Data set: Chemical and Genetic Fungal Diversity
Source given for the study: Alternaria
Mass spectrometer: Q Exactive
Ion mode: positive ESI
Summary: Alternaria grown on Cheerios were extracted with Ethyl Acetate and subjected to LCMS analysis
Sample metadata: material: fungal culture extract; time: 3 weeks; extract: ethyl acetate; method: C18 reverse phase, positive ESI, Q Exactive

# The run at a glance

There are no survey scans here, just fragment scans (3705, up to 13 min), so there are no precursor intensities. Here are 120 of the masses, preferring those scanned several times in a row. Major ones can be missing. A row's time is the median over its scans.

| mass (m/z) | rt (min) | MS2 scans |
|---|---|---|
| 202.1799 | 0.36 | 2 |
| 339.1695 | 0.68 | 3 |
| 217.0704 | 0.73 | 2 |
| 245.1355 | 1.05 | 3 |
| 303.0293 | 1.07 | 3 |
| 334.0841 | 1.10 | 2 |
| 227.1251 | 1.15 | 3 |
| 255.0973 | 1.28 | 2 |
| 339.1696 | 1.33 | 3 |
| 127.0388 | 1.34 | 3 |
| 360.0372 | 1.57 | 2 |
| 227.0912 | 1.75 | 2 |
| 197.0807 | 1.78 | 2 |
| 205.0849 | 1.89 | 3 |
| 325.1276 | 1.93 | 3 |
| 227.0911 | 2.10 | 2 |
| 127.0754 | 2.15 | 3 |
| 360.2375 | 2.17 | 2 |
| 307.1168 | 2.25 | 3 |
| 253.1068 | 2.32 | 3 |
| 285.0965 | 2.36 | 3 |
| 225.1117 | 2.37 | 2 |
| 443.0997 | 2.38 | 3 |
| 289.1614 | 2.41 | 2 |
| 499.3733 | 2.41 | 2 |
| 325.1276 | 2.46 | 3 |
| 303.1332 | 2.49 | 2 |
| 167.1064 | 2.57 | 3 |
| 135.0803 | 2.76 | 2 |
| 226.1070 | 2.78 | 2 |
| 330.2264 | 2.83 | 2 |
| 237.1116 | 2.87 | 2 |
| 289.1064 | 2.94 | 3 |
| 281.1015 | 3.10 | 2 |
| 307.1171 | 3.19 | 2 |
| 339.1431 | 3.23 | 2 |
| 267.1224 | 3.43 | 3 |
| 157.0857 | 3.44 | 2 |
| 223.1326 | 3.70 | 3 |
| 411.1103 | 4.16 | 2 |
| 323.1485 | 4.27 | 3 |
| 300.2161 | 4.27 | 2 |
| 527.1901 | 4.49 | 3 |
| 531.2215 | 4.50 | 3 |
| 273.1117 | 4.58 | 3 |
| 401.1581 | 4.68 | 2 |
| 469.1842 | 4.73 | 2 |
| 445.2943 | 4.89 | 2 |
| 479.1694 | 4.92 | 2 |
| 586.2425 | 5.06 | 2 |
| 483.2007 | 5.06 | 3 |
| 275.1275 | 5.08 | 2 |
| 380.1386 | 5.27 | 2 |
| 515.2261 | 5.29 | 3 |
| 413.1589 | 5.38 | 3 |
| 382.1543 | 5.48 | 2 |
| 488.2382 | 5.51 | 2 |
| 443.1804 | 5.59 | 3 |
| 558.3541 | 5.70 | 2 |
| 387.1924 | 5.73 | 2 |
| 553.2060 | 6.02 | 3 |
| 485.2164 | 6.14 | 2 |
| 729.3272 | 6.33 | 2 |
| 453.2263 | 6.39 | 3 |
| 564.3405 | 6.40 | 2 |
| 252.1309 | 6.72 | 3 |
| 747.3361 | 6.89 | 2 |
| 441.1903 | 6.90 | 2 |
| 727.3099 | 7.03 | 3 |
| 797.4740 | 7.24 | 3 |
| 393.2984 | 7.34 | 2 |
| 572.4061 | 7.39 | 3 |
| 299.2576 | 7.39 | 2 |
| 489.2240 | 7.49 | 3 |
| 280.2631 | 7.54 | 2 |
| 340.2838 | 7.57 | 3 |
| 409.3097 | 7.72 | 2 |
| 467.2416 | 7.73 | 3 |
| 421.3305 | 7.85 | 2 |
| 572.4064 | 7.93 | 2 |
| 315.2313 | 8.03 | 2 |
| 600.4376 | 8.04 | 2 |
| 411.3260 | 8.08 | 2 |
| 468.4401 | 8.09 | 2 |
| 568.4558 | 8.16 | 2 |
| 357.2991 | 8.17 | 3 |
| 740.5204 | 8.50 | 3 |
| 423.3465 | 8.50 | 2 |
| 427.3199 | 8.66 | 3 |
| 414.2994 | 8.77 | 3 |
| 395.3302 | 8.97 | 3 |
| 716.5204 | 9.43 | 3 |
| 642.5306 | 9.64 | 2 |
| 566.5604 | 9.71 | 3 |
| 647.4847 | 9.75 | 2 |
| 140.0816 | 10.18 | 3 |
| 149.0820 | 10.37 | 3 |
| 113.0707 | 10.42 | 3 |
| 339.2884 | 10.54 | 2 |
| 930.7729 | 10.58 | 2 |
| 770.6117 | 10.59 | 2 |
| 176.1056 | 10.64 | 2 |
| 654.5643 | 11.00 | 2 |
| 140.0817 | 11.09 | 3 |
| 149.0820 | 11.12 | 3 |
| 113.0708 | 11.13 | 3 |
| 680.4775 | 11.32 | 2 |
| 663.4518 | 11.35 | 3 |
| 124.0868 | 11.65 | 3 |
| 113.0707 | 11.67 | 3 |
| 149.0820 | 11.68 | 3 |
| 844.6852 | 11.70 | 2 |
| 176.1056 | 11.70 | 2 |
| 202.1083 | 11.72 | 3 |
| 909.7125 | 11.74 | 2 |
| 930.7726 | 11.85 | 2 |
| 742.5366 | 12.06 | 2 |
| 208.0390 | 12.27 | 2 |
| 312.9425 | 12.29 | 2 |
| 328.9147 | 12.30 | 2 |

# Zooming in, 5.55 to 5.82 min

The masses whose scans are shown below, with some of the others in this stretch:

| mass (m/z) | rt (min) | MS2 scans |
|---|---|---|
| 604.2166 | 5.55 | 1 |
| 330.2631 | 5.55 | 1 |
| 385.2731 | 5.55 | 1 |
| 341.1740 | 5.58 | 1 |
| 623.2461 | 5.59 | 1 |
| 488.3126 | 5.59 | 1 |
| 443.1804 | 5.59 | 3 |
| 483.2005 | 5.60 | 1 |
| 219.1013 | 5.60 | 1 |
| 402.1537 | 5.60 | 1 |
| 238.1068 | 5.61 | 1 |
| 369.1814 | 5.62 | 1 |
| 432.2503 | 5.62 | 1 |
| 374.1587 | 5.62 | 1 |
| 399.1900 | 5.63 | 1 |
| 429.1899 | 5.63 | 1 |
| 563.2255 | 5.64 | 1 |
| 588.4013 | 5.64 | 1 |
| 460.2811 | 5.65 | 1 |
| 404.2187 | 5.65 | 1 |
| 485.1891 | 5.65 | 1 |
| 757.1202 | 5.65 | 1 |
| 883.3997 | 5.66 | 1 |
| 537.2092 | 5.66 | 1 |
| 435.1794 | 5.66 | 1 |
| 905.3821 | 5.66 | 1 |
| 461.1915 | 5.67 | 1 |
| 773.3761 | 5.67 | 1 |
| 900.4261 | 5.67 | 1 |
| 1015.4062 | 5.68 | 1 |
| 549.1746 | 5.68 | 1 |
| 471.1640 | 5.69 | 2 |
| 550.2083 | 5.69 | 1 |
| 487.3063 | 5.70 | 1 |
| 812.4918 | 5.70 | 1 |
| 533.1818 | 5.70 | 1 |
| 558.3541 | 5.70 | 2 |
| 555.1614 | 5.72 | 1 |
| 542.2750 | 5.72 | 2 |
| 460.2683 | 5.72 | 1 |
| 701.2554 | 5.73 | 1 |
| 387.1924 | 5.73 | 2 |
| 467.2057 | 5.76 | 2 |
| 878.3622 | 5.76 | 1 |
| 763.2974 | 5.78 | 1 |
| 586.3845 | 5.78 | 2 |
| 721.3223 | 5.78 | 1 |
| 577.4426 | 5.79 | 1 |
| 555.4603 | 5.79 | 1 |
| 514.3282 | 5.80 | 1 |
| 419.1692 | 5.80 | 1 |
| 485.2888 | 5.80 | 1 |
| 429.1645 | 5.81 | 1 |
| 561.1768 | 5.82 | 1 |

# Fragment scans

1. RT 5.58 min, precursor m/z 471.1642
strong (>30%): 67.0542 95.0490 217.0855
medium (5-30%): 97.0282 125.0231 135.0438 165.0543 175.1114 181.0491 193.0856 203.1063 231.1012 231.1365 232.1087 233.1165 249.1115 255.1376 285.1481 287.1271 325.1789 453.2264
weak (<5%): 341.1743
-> Peaks explained: 233.1165 C14H17O3+, 231.1012 C14H15O3+, 217.0855 C13H13O3+, 165.0543 C9H9O3+, 95.0490 C6H7O+, 67.0542 C5H7+. The ion is C25H27O9+. Estimated probability 0.97.

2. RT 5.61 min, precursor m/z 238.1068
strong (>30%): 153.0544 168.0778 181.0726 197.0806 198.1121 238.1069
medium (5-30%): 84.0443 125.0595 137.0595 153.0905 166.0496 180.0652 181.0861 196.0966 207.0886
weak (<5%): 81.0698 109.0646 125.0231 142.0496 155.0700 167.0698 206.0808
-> The ion is C12H16NO4+. Estimated probability 0.99.

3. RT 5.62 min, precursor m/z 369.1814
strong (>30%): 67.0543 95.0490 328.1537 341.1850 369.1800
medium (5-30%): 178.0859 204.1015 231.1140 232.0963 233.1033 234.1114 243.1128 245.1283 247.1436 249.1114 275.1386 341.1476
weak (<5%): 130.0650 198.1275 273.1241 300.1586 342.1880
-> Small ions: 95.0490 C6H7O+, 67.0543 C5H7+. Candidate ion formulas, none certain: C21H25N2O4+, score 0.09. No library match.

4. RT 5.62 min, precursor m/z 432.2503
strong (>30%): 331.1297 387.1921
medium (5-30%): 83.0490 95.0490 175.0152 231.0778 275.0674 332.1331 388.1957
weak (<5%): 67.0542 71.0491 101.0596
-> Precursor loses C2H7N to 387.1921. Small ions: 95.0490 C6H7O+, 83.0490 C5H7O+. Candidate ion formulas, none certain: C21H39NO6P+, score 0.46. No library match.

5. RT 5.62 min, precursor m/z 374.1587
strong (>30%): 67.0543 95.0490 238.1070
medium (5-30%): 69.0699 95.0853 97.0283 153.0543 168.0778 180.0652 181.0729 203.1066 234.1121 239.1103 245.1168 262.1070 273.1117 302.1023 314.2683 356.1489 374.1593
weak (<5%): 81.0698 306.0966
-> Ion C20H24NO6+, likely [M+H]+ of C20H23NO6; structure open. Estimated probability 0.84.

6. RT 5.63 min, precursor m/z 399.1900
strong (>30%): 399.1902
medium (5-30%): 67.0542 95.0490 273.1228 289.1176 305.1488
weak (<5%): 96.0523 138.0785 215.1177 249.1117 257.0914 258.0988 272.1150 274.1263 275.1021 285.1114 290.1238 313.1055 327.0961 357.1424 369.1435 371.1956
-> Precursor loses CO to 371.1956, C3H6 to 357.1424. Assigned product ions: 305.1488 C16H21N2O4+, 289.1176 C15H17N2O4+, 275.1021 C14H15N2O4+, 273.1228 C15H17N2O3+, 95.0490 C6H7O+, 67.0542 C5H7+. Ion C22H27N2O5+, likely [M+H]+ of C22H26N2O5; structure open. Estimated probability 0.74.

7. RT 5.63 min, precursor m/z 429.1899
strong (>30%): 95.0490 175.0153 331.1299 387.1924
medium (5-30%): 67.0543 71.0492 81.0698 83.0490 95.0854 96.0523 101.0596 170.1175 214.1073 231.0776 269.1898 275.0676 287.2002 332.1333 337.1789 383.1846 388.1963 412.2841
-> Precursor loses CH2O2 to 383.1846. Assigned product ions: 383.1846 C23H27O5+, 269.1898 C19H25O+, 95.0490 C6H7O+, 67.0543 C5H7+. Ion formula probably C24H29O7+.

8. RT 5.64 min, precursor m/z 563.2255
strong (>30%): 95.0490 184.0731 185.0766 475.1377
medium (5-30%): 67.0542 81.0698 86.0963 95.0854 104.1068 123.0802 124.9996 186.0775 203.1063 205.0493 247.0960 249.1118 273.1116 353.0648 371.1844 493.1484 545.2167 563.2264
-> Small ions: 123.0802 C8H11O+, 104.1068 C5H14NO+, 95.0854 C7H11+, 95.0490 C6H7O+, 86.0963 C5H12N+. Candidate ion formulas, none certain: C31H32N4NaO5+, score 0.09. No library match.

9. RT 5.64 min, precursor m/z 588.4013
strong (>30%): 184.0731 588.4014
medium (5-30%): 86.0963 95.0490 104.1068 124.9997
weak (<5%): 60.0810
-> lysophosphatidylcholine; LPC 23:3; C31H58NO7P; [M+H]+.

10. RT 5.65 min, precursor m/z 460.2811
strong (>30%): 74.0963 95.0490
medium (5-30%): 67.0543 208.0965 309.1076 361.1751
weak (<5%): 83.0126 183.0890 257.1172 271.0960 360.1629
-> Small ions: 95.0490 C6H7O+, 74.0963 C4H12N+, 67.0543 C5H7+. No confident formula. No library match.

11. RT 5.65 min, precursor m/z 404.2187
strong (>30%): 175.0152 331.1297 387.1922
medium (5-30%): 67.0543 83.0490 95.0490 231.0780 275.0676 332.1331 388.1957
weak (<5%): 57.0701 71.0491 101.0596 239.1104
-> Reads as metal adduct ion. Estimated probability 0.57.

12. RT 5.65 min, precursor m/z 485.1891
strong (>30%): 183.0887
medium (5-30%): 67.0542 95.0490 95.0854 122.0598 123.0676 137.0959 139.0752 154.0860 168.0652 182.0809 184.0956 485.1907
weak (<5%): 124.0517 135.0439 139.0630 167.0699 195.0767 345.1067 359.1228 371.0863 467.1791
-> Small ions: 168.0652 C8H10NO3+, 154.0860 C8H12NO2+, 139.0752 C8H11O2+, 95.0490 C6H7O+, 67.0542 C5H7+. No confident formula. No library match.

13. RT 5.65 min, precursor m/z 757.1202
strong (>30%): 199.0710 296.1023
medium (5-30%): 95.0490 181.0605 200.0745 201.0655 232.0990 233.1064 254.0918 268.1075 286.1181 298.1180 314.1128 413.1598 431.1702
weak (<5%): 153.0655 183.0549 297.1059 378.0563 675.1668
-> [M+H]+ of Verticillin D (C32H32N6O8S4); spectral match. CC(O)C12SSC3(C(=O)N1C)C(O)C1(C45c6ccccc6NC4N4C(=O)C6(C(C)O)SSC4(C(=O)N6C)C5O)c4ccccc4NC1N3C2=O. Belongs to Indoles and derivatives.

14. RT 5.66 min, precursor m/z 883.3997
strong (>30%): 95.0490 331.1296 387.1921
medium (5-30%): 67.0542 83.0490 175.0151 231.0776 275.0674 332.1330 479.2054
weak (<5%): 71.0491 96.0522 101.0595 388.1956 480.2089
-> Small ions: 95.0490 C6H7O+, 83.0490 C5H7O+, 67.0542 C5H7+. No confident formula. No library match.

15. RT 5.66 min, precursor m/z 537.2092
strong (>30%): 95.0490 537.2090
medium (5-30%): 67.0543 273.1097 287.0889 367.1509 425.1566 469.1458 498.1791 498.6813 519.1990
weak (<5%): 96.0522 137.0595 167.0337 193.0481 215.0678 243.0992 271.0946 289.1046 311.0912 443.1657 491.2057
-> Precursor loses C5H8 to 469.1458. Ion formula probably C28H34NaO9+. Another ion of the same compound would help confirm this. Estimated probability 0.89.

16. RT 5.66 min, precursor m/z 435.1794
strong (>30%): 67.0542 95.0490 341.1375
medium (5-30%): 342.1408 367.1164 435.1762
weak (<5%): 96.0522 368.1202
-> Fragment formulas: 341.1375 C20H21O5+, 95.0490 C6H7O+, 67.0542 C5H7+. Ion formula probably C26H27O6+. Estimated probability 0.73.

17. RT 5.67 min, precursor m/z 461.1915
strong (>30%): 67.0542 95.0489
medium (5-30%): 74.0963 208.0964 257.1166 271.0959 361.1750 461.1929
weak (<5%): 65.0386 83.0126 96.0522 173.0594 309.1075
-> Candidate ion formulas, none certain: C23H29N2O8+, score 0.69. Top candidate: [M+H]+ of C23H28N2O8. Assuming C23H29N2O8+: assigned ions: 95.0489 C6H7O+, 67.0542 C5H7+. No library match.

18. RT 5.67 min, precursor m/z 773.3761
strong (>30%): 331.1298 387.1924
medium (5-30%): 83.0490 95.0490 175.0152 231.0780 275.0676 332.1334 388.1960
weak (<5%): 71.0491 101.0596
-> Small ions: 95.0490 C6H7O+, 83.0490 C5H7O+. No confident formula. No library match.

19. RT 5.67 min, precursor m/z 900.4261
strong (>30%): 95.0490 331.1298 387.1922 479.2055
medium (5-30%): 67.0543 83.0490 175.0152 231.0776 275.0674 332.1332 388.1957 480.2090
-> Small ions: 95.0490 C6H7O+, 83.0490 C5H7O+, 67.0543 C5H7+. No confident formula. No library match.

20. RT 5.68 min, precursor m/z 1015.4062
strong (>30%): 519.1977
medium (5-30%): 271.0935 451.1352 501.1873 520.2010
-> Fragments: 519.1977 C28H32NaO8+, 501.1873 C28H30NaO7+, 451.1352 C23H24NaO8+, 271.0935 C14H16NaO4+. The ion is C56H64NaO16+. Estimated probability 0.97. Likely class: Organooxygen compounds.

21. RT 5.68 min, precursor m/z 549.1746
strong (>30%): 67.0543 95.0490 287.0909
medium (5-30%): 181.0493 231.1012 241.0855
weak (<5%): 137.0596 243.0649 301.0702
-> Small ions: 95.0490 C6H7O+, 67.0543 C5H7+. Candidate ion formulas, none certain: C30H29O10+, score 0.84. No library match.

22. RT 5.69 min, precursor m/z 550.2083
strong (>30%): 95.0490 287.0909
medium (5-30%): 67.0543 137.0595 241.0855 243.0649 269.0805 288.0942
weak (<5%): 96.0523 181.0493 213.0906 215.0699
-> Fragment formulas: 287.0909 C16H15O5+, 243.0649 C14H11O4+, 95.0490 C6H7O+, 67.0543 C5H7+. Ion formula probably C31H28N5O5+. Estimated probability 0.51.

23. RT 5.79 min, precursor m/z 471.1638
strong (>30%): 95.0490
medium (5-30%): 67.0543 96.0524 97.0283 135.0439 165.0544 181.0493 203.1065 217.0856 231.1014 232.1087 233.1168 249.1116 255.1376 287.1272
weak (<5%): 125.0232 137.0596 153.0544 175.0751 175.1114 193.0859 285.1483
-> The ion is C25H27O9+. Estimated probability 0.97.

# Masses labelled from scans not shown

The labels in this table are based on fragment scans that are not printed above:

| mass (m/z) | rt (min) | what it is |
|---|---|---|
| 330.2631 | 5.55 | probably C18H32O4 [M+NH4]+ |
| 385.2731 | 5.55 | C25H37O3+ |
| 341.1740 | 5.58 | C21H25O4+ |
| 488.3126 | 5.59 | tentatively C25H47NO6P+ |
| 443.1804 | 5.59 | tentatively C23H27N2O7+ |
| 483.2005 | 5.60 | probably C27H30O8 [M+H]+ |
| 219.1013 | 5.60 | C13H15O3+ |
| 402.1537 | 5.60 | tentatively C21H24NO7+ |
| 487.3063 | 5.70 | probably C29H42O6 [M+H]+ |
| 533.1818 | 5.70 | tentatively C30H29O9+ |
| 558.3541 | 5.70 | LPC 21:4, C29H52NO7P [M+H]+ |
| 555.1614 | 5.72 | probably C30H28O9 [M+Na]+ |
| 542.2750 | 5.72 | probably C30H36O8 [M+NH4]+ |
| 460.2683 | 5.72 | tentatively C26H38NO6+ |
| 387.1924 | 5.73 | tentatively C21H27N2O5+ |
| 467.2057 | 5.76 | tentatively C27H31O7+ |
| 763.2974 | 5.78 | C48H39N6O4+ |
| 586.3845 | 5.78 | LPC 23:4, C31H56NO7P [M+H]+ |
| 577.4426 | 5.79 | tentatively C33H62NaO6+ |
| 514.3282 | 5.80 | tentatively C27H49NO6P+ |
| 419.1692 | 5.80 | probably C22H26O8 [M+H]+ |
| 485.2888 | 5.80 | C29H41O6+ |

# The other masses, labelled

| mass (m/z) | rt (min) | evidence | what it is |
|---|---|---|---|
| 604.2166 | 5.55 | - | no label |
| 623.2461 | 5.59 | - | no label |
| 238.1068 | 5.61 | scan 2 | C12H16NO4+ |
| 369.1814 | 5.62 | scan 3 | no label |
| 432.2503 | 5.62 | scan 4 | no label |
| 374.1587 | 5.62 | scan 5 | probably C20H23NO6 [M+H]+ |
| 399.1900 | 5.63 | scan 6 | probably C22H26N2O5 [M+H]+ |
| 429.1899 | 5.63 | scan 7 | tentatively C24H29O7+ |
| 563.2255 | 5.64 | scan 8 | no label |
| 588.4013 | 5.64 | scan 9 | LPC 23:3, C31H58NO7P [M+H]+ |
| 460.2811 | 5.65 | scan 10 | no label |
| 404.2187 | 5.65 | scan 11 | probably a metal adduct ion |
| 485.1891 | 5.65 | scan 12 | no label |
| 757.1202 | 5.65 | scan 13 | putatively Verticillin D, C32H32N6O8S4 [M+H]+ |
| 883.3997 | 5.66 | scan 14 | no label |
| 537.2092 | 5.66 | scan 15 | tentatively C28H34NaO9+ |
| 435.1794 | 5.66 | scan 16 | tentatively C26H27O6+ |
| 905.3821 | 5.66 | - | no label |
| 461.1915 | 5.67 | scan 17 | no label |
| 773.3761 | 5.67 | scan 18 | no label |
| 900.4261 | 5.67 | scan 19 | no label |
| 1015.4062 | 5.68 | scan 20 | C56H64NaO16+ |
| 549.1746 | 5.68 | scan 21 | no label |
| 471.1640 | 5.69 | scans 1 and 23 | C25H27O9+ |
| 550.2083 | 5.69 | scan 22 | tentatively C31H28N5O5+ |
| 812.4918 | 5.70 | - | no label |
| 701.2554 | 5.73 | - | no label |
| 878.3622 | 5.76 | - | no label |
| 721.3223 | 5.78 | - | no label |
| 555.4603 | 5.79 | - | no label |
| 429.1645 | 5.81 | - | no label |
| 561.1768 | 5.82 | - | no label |